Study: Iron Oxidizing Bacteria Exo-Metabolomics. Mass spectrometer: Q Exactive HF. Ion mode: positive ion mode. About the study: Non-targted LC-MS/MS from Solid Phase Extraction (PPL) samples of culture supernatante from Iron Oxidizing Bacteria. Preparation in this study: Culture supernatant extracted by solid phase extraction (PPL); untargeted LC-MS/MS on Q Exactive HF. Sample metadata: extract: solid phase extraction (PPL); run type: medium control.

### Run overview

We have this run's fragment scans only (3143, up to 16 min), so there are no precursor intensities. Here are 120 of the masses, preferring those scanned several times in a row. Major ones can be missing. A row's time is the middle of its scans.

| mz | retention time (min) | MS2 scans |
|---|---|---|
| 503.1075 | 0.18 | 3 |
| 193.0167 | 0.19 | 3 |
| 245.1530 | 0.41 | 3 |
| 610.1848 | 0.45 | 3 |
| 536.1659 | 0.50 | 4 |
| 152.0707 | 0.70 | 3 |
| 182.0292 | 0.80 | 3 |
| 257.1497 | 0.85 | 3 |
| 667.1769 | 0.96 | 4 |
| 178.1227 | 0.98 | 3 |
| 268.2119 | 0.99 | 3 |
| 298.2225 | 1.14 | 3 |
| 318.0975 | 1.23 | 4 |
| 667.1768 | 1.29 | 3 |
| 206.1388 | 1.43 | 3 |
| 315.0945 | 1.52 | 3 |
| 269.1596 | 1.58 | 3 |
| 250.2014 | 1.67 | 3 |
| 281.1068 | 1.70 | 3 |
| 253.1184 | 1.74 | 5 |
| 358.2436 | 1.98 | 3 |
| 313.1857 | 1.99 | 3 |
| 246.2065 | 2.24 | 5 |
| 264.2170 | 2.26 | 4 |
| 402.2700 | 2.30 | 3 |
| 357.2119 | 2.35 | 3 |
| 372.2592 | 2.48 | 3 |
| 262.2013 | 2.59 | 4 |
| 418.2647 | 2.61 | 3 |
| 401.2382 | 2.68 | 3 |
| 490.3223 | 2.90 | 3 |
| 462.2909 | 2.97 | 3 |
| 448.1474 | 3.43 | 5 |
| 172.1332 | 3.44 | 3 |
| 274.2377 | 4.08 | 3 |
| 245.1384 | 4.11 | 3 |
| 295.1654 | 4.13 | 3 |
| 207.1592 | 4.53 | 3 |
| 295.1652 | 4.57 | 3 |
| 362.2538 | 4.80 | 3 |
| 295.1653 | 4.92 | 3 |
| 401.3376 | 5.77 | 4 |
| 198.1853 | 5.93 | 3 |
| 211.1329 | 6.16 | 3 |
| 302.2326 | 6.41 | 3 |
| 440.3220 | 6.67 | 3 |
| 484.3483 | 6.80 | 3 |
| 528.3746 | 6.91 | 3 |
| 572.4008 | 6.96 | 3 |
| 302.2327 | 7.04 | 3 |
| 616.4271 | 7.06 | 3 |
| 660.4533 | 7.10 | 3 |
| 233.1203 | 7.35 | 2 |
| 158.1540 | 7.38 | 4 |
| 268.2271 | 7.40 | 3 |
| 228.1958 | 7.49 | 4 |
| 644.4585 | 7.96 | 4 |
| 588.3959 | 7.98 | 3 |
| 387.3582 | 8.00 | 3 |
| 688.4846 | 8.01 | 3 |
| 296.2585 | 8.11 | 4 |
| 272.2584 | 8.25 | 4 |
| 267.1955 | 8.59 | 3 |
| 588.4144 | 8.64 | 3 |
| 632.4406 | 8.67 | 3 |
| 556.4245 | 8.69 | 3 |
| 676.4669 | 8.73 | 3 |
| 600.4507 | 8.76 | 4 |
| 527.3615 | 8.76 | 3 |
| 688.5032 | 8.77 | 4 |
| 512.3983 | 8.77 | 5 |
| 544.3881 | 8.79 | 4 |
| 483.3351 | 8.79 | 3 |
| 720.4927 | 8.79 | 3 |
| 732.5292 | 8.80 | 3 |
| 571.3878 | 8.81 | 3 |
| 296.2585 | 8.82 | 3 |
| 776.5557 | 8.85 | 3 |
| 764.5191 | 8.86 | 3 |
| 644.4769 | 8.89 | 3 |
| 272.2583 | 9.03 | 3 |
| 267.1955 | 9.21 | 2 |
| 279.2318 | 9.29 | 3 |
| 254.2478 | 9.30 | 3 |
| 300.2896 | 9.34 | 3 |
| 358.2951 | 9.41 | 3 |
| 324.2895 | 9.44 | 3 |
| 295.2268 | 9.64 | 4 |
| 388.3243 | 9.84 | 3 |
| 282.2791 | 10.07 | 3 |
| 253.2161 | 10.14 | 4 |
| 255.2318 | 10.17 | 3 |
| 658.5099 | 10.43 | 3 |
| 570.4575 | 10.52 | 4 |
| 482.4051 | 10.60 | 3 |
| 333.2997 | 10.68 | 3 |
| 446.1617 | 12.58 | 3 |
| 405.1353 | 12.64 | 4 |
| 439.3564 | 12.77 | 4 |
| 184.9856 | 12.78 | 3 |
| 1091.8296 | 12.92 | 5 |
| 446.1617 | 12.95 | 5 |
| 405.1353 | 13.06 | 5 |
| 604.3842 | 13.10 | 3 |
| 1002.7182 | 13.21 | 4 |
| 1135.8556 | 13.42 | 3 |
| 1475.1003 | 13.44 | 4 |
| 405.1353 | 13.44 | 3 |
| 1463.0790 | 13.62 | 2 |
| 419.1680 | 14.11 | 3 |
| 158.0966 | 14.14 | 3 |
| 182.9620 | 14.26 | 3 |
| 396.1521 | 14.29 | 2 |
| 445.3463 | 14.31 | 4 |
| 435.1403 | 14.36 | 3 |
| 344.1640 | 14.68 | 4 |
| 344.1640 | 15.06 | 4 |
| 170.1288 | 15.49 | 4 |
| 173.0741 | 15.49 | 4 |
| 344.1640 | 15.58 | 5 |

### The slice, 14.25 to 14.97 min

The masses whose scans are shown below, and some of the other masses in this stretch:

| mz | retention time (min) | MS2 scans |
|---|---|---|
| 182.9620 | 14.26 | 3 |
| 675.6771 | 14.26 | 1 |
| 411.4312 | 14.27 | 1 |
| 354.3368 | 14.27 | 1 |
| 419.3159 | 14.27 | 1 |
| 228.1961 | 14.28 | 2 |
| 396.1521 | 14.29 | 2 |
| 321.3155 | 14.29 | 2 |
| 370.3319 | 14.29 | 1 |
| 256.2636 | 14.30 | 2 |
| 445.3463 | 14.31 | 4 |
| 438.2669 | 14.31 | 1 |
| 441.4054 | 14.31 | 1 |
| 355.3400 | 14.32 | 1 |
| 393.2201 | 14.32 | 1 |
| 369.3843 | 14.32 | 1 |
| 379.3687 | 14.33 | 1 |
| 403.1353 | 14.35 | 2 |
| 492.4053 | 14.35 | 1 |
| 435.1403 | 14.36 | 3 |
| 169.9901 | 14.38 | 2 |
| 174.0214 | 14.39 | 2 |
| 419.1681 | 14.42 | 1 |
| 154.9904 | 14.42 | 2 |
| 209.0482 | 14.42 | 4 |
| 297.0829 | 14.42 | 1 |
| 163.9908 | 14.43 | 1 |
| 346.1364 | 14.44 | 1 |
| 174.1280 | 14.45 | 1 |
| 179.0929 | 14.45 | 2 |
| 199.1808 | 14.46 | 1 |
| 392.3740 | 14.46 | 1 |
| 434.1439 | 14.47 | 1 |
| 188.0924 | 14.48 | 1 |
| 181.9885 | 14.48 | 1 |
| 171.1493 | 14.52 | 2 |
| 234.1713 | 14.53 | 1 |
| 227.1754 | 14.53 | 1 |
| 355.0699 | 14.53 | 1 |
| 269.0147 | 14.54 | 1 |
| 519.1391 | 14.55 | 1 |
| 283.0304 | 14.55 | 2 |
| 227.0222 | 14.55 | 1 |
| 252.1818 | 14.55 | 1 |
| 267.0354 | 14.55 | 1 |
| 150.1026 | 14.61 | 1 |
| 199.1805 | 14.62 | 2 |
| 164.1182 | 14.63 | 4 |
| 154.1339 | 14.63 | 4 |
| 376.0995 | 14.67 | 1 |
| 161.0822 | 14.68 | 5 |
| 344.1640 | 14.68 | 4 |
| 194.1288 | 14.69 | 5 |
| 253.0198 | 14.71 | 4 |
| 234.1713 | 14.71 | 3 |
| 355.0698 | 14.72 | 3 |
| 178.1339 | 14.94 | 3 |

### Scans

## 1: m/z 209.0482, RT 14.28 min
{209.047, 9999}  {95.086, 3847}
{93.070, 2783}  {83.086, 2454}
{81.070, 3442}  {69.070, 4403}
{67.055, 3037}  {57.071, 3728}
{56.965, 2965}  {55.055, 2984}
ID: Low-mass fragments fit 93.070 C7H9+, 83.086 C6H11+, 81.070 C6H9+, 69.070 C5H9+, 67.055 C5H7+, 57.071 C4H9+, 55.055 C4H7+. Formula: undetermined. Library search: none.

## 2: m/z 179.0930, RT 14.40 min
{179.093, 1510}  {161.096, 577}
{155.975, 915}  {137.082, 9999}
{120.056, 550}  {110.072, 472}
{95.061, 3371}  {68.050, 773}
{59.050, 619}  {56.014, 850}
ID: C8H11N4O+; most likely C8H10N4O as [M+H]+. No structure assigned. (p = 0.88).
Annotated peaks:
  56.014 = C2H2NO+
  59.050 = C3H7O+
  68.050 = C4H6N+
  95.061 = C5H7N2+ (C3H4N2O lost)
  110.072 = C5H8N3+ (C3H3NO lost)
  120.056 = C6H6N3+ (C2H5NO lost)
  137.082 = C6H9N4+ (C2H2O lost)
  179.093 = C8H11N4O+ precursor

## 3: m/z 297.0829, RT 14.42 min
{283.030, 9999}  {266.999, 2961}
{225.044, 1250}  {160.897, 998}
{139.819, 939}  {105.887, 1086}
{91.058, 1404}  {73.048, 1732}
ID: Probably not a sample metabolite as such: iron adduct ion, FeC10H25O4S+. (p = 0.68)

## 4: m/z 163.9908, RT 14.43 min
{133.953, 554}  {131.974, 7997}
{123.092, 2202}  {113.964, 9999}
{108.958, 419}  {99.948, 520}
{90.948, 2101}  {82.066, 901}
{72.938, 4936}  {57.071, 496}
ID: Reads as inorganic or metal-containing ion. (p = 0.80)

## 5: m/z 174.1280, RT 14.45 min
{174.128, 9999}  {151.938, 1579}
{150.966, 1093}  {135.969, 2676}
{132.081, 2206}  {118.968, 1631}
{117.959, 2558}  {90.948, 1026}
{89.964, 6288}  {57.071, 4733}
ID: C12H16N+; most likely C12H15N as [M+H]+. No structure assigned.

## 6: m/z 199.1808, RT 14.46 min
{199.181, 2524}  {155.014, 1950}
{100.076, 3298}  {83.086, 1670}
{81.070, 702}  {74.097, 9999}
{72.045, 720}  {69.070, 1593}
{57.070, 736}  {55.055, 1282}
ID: C11H23N2O+; most likely C11H22N2O as [M+H]+. No structure assigned. (p = 0.91). Class: Organic carbonic acids and derivatives.
Annotated peaks:
  55.055 = C4H7+
  57.070 = C4H9+
  69.070 = C5H9+
  72.045 = C3H6NO+
  74.097 = C4H12N+
  81.070 = C6H9+
  83.086 = C6H11+
  100.076 = C5H10NO+ (C6H13N lost)
  199.181 = C11H23N2O+ precursor
Chance of each structure for C11H22N2O [M+H]+:
  3-cyclohexyl-1,1-diethylurea, CCN(CC)C(=O)NC1CCCCC1: 0.20
  none of these: 0.80

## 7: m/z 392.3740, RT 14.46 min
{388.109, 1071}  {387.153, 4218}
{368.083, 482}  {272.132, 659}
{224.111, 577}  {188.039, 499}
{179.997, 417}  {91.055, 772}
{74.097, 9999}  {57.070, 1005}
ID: Low-mass fragments fit 91.055 C7H7+, 74.097 C4H12N+, 57.070 C4H9+. Formula: undetermined. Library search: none.

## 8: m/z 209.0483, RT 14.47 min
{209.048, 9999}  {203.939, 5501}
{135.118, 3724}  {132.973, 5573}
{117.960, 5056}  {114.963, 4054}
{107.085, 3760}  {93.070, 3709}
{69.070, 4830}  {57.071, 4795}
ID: Low-mass fragments fit 93.070 C7H9+, 69.070 C5H9+. Formula: undetermined. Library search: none.

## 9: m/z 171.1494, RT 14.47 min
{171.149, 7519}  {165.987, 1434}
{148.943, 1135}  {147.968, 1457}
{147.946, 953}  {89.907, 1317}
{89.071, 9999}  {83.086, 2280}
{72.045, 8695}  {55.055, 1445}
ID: C9H19N2O+; most likely C9H18N2O as [M+H]+. No structure assigned. (p = 0.88).
Annotated peaks:
  55.055 = C4H7+
  72.045 = C3H6NO+ (C6H13N lost)
  83.086 = C6H11+ (C3H8N2O lost)
  89.071 = C3H9N2O+ (C6H10 lost)
  171.149 = C9H19N2O+ precursor

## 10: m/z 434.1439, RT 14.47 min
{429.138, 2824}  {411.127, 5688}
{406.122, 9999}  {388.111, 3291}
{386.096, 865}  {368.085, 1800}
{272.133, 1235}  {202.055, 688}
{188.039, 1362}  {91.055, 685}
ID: Low-mass fragments fit 91.055 C7H7+. Formula: undetermined. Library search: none.

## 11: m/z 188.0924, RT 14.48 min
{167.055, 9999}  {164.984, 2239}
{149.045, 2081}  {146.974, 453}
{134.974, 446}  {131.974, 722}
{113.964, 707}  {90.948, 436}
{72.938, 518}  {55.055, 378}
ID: Reads as siloxane background ion. (p = 0.95)

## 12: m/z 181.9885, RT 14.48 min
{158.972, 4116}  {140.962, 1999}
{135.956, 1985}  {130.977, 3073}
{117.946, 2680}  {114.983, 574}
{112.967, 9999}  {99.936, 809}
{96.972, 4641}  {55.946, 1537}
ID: Reads as inorganic or metal-containing ion. (p = 0.80)

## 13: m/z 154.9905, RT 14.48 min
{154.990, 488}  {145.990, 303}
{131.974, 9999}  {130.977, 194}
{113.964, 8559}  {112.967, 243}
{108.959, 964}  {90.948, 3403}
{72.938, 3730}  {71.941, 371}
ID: Reads as inorganic or metal-containing ion. (p = 0.80)

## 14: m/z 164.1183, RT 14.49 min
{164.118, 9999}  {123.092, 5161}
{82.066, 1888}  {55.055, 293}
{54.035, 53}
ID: Ion formula C9H14N3+; adduct and structure open. (p = 1.00).
Annotated peaks:
  55.055 = C4H7+
  82.066 = C5H8N+ (C4H6N2 lost)
  123.092 = C7H11N2+ (C2H3N lost)
  164.118 = C9H14N3+ precursor

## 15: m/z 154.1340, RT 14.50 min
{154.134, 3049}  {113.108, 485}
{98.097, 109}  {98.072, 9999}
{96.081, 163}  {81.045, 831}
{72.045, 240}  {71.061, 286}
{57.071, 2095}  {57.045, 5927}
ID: C8H16N3+; most likely C8H15N3 as [M+H]+. No structure assigned. (p = 0.95).
Annotated peaks:
  57.045 = C2H5N2+ (C6H11N lost)
  57.071 = C4H9+ (C4H7N3 lost)
  81.045 = C4H5N2+ (C4H11N lost)
  98.072 = C4H8N3+ (C4H8 lost)
  113.108 = C6H13N2+ (C2H3N lost)
  154.134 = C8H16N3+ precursor

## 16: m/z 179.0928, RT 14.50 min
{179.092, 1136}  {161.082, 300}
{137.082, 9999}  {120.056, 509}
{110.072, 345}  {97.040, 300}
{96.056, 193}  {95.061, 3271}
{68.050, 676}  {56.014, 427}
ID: Ion formula C8H11N4O+; adduct and structure open. (p = 1.00).
Annotated peaks:
  56.014 = C2H2NO+
  68.050 = C4H6N+
  95.061 = C5H7N2+ (C3H4N2O lost)
  120.056 = C6H6N3+ (C2H5NO lost)
  137.082 = C6H9N4+ (C2H2O lost)
  179.092 = C8H11N4O+ precursor

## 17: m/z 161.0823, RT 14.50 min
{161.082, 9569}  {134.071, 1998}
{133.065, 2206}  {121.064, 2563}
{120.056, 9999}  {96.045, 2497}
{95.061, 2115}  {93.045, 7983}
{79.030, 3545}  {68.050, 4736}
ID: Ion formula C8H9N4+; adduct and structure open. (p = 1.00).
Annotated peaks:
  68.050 = C4H6N+ (C4H3N3 lost)
  79.030 = C4H3N2+ (C4H6N2 lost)
  93.045 = C5H5N2+ (C3H4N2 lost)
  95.061 = C5H7N2+ (C3H2N2 lost)
  120.056 = C6H6N3+ (C2H3N lost)
  121.064 = C6H7N3+•
  133.065 = C7H7N3+•
  134.071 = C7H8N3+ (HCN lost)
  161.082 = C8H9N4+ precursor

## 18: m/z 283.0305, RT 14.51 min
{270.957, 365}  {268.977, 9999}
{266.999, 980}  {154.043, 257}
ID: Reads as inorganic or metal-containing ion. (p = 0.80)

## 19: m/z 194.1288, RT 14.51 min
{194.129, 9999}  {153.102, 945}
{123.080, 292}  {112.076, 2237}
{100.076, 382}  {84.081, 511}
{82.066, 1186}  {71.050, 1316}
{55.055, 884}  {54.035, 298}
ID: Ion formula C10H16N3O+; adduct and structure open. (p = 0.99).
Annotated peaks:
  54.035 = C3H4N+
  55.055 = C4H7+
  71.050 = C4H7O+
  82.066 = C5H8N+
  84.081 = C5H10N+
  100.076 = C5H10NO+ (C5H6N2 lost)
  112.076 = C6H10NO+ (C4H6N2 lost)
  153.102 = C8H13N2O+ (C2H3N lost)
  194.129 = C10H16N3O+ precursor

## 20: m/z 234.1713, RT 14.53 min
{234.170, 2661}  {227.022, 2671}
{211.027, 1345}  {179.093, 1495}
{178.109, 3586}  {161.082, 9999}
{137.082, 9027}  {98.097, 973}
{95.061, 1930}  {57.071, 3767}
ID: C12H20N5+; most likely C12H19N5 as [M+H]+. No structure assigned. (p = 0.75).
Annotated peaks:
  57.071 = C4H9+
  95.061 = C5H7N2+
  98.097 = C6H12N+
  137.082 = C6H9N4+ (C6H11N lost)
  161.082 = C8H9N4+ (C4H11N lost)
  178.109 = C8H12N5+ (C4H8 lost)
  234.170 = C12H20N5+ precursor

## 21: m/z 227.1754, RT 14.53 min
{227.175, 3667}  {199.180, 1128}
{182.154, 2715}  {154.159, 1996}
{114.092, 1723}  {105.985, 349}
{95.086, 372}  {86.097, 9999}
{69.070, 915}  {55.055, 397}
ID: Tentatively Cyclo(L-leucyl-leucyl), CC(C)CC1NC(=O)C(CC(C)C)NC1=O or a related isomer (C12H22N2O2, [M+H]+). (p = 0.52). Class: Carboxylic acids and derivatives.
Annotated peaks:
  69.070 = C5H9+
  86.097 = C5H12N+
  114.092 = C6H12NO+
  154.159 = C10H20N+ (C2H3NO2 lost)
  182.154 = C11H20NO+ (CH3NO lost)
  199.180 = C11H23N2O+ (CO lost)
  227.175 = C12H23N2O2+ precursor
Chance of each structure for C12H22N2O2 [M+H]+:
  Cyclo(L-leucyl-leucyl), CC(C)CC1NC(=O)C(CC(C)C)NC1=O: 0.32
  Cyclo-(Leu-Ile), CCC(C)C1N=C(O)C(CC(C)C)N=C1O: 0.04
  none of these: 0.64

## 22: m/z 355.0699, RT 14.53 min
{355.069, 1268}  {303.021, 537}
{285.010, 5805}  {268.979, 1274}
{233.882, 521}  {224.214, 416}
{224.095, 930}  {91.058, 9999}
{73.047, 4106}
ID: Reads as siloxane background ion. (p = 0.95)

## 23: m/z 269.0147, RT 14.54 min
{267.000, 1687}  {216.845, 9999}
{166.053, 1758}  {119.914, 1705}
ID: Reads as inorganic or metal-containing ion. (p = 0.65)

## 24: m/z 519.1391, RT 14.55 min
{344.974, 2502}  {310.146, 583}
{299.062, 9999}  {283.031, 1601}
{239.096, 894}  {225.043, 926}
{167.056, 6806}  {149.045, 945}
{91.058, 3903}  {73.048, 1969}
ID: Reads as siloxane background ion. (p = 0.95)

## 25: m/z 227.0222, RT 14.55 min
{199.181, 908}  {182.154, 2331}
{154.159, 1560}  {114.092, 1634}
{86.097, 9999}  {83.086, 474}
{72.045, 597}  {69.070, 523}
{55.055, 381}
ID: Low-mass fragments fit 72.045 C3H6NO+, 69.070 C5H9+. Formula: undetermined. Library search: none.

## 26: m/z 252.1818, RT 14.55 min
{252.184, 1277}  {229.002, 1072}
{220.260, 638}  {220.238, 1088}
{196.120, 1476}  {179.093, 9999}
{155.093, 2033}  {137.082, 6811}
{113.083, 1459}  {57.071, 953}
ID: C12H22N5O+; most likely C12H21N5O as [M+H]+. No structure assigned. (p = 0.94).
Annotated peaks:
  57.071 = C4H9+
  113.083 = C4H9N4+
  137.082 = C6H9N4+
  155.093 = C6H11N4O+ (C6H11N lost)
  179.093 = C8H11N4O+ (C4H11N lost)
  196.120 = C8H14N5O+ (C4H8 lost)
  252.184 = C12H22N5O+ precursor

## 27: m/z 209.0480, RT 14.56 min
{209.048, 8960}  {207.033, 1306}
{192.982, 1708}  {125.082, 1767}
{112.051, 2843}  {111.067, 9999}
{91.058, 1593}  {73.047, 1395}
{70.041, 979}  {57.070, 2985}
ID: Low-mass fragments fit 111.067 C4H7N4+, 70.041 C2H4N3+, 57.070 C4H9+. Formula: undetermined. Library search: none.

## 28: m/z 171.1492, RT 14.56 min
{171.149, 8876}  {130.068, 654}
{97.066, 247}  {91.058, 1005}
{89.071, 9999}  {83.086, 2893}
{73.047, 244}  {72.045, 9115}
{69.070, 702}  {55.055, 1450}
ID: C9H19N2O+; most likely C9H18N2O as [M+H]+. No structure assigned. (p = 0.89).
Annotated peaks:
  55.055 = C4H7+
  69.070 = C5H9+
  72.045 = C3H6NO+ (C6H13N lost)
  83.086 = C6H11+ (C3H8N2O lost)
  89.071 = C3H9N2O+ (C6H10 lost)
  171.149 = C9H19N2O+ precursor
Chance of each structure for C9H18N2O [M+H]+:
  3-Cyclohexyl-1,1-dimethylurea, CN(C)C(=O)NC1CCCCC1: 0.14
  none of these: 0.86

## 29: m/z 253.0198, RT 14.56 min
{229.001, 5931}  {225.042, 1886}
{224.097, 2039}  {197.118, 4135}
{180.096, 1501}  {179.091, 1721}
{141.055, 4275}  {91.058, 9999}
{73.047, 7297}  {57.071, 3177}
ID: Probably not a sample metabolite as such: iron adduct ion, FeC7H17O4S+. This scan alone may not settle the call. (p = 0.90)

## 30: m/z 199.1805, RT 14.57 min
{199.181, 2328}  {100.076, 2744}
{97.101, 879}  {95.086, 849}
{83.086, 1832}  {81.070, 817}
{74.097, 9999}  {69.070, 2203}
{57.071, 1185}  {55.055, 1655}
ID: Ion formula C11H23N2O+; adduct and structure open. May be an in-source fragment. (p = 1.00).
Annotated peaks:
  55.055 = C4H7+
  57.071 = C4H9+
  69.070 = C5H9+
  74.097 = C4H12N+
  81.070 = C6H9+
  83.086 = C6H11+
  95.086 = C7H11+
  97.101 = C7H13+
  100.076 = C5H10NO+ (C6H13N lost)
  199.181 = C11H23N2O+ precursor

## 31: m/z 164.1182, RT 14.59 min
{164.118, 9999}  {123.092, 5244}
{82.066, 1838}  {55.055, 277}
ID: Ion formula C9H14N3+; adduct and structure open. (p = 1.00).
Annotated peaks:
  55.055 = C4H7+
  82.066 = C5H8N+ (C4H6N2 lost)
  123.092 = C7H11N2+ (C2H3N lost)
  164.118 = C9H14N3+ precursor

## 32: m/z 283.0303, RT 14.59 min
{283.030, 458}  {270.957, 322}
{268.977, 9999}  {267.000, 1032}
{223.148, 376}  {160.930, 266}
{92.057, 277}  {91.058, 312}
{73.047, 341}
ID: Reads as inorganic or metal-containing ion. (p = 0.80)

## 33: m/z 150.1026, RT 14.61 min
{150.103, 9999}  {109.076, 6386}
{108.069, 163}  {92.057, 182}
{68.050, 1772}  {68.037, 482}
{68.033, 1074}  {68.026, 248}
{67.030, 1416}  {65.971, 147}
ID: Ion formula C8H12N3+; adduct and structure open. (p = 0.98).
Annotated peaks:
  67.030 = C3H3N2+ (C5H9N lost)
  68.050 = C4H6N+ (C4H6N2 lost)
  109.076 = C6H9N2+ (C2H3N lost)
  150.103 = C8H12N3+ precursor

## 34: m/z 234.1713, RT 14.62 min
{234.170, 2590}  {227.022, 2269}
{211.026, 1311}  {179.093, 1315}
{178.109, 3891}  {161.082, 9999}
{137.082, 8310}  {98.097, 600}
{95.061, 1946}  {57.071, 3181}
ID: C12H20N5+; most likely C12H19N5 as [M+H]+. No structure assigned. (p = 0.75).
Annotated peaks:
  57.071 = C4H9+
  95.061 = C5H7N2+
  98.097 = C6H12N+
  137.082 = C6H9N4+ (C6H11N lost)
  161.082 = C8H9N4+ (C4H11N lost)
  178.109 = C8H12N5+ (C4H8 lost)
  234.170 = C12H20N5+ precursor

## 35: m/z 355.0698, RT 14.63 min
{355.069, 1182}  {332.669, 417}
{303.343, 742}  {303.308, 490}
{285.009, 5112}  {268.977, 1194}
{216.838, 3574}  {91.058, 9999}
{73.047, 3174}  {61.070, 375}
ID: Reads as siloxane background ion. (p = 0.95)

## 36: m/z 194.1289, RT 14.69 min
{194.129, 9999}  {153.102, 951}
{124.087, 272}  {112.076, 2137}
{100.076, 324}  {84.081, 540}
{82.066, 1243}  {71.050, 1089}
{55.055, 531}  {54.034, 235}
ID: Ion formula C10H16N3O+; adduct and structure open. (p = 0.99).
Annotated peaks:
  54.034 = C3H4N+
  55.055 = C4H7+
  71.050 = C4H7O+
  82.066 = C5H8N+
  84.081 = C5H10N+
  100.076 = C5H10NO+ (C5H6N2 lost)
  112.076 = C6H10NO+ (C4H6N2 lost)
  124.087 = C6H10N3+ (C4H6O lost)
  153.102 = C8H13N2O+ (C2H3N lost)
  194.129 = C10H16N3O+ precursor

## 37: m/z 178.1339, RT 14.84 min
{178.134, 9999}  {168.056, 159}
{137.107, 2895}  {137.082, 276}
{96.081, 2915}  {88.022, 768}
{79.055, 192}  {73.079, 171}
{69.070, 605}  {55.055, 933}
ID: Ion formula C10H16N3+; adduct and structure open. (p = 0.99).
Annotated peaks:
  55.055 = C4H7+
  69.070 = C5H9+
  79.055 = C6H7+ (C4H9N3 lost)
  96.081 = C6H10N+ (C4H6N2 lost)
  137.107 = C8H13N2+ (C2H3N lost)
  178.134 = C10H16N3+ precursor

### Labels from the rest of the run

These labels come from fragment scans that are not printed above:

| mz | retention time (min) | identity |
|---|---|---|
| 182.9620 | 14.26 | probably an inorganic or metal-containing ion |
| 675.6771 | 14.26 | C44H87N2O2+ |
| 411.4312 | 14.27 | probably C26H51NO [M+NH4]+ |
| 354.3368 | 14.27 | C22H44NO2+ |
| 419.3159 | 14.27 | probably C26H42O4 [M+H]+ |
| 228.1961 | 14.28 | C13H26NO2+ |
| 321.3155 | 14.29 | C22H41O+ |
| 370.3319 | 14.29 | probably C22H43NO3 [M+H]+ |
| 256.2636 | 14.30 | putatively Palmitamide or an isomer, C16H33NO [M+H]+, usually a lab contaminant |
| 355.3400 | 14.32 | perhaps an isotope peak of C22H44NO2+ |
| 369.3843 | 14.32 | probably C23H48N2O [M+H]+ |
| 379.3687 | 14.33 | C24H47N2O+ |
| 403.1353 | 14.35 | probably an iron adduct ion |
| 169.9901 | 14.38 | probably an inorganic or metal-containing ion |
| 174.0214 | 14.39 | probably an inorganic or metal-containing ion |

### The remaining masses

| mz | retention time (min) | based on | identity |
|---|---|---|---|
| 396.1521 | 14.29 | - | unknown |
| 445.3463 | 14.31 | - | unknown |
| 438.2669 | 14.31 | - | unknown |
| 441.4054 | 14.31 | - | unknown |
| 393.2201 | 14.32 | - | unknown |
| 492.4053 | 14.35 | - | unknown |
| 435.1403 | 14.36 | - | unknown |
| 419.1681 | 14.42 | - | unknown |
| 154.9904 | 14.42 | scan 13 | probably an inorganic or metal-containing ion |
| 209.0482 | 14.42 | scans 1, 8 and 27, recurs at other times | unknown (perhaps background, or a peak's tail) |
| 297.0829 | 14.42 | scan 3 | probably an iron adduct ion |
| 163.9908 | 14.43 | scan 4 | probably an inorganic or metal-containing ion |
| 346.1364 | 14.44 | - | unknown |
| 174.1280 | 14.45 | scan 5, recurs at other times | probably C12H15N [M+H]+ (perhaps background, or a peak's tail) |
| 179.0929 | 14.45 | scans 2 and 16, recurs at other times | probably C8H10N4O [M+H]+ (perhaps background, or a peak's tail) |
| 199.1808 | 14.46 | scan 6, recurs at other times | probably C11H22N2O [M+H]+ (perhaps background, or a peak's tail) |
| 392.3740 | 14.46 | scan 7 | unknown |
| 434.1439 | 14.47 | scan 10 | unknown |
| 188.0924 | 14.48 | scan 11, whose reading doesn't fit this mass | unknown |
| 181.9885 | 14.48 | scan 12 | probably an inorganic or metal-containing ion |
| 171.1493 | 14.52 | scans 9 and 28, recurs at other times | probably C9H18N2O [M+H]+ (perhaps background, or a peak's tail) |
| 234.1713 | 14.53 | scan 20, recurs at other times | probably C12H19N5 [M+H]+ (perhaps background, or a peak's tail) |
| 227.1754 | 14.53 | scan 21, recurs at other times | tentatively Cyclo(L-leucyl-leucyl) or an isomer, C12H22N2O2 [M+H]+ (perhaps background, or a peak's tail) |
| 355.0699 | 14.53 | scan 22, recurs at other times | probably a siloxane background ion (perhaps background, or a peak's tail) |
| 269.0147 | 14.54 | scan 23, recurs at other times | probably an inorganic or metal-containing ion (perhaps background, or a peak's tail) |
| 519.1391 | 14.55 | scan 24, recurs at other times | probably a siloxane background ion (perhaps background, or a peak's tail) |
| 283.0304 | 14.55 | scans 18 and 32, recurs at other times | probably an inorganic or metal-containing ion (perhaps background, or a peak's tail) |
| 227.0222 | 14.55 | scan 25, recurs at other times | unknown (perhaps background, or a peak's tail) |
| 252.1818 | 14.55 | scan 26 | probably C12H21N5O [M+H]+ |
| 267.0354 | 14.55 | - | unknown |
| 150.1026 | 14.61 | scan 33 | C8H12N3+ |
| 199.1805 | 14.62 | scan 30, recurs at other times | C11H23N2O+ (perhaps background, or a peak's tail) |
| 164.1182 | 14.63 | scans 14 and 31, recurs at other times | C9H14N3+ (perhaps background, or a peak's tail) |
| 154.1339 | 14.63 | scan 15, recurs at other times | probably C8H15N3 [M+H]+ (perhaps background, or a peak's tail) |
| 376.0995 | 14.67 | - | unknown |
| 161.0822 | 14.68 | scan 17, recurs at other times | C8H9N4+ (perhaps background, or a peak's tail) |
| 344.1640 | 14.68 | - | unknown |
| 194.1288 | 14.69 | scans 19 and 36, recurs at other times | C10H16N3O+ (perhaps background, or a peak's tail) |
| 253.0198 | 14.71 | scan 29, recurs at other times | probably an iron adduct ion (perhaps background, or a peak's tail) |
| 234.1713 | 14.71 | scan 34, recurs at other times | probably C12H19N5 [M+H]+ (perhaps background, or a peak's tail) |
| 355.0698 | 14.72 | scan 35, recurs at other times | probably a siloxane background ion (perhaps background, or a peak's tail) |
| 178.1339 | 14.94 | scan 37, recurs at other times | C10H16N3+ (perhaps background, or a peak's tail) |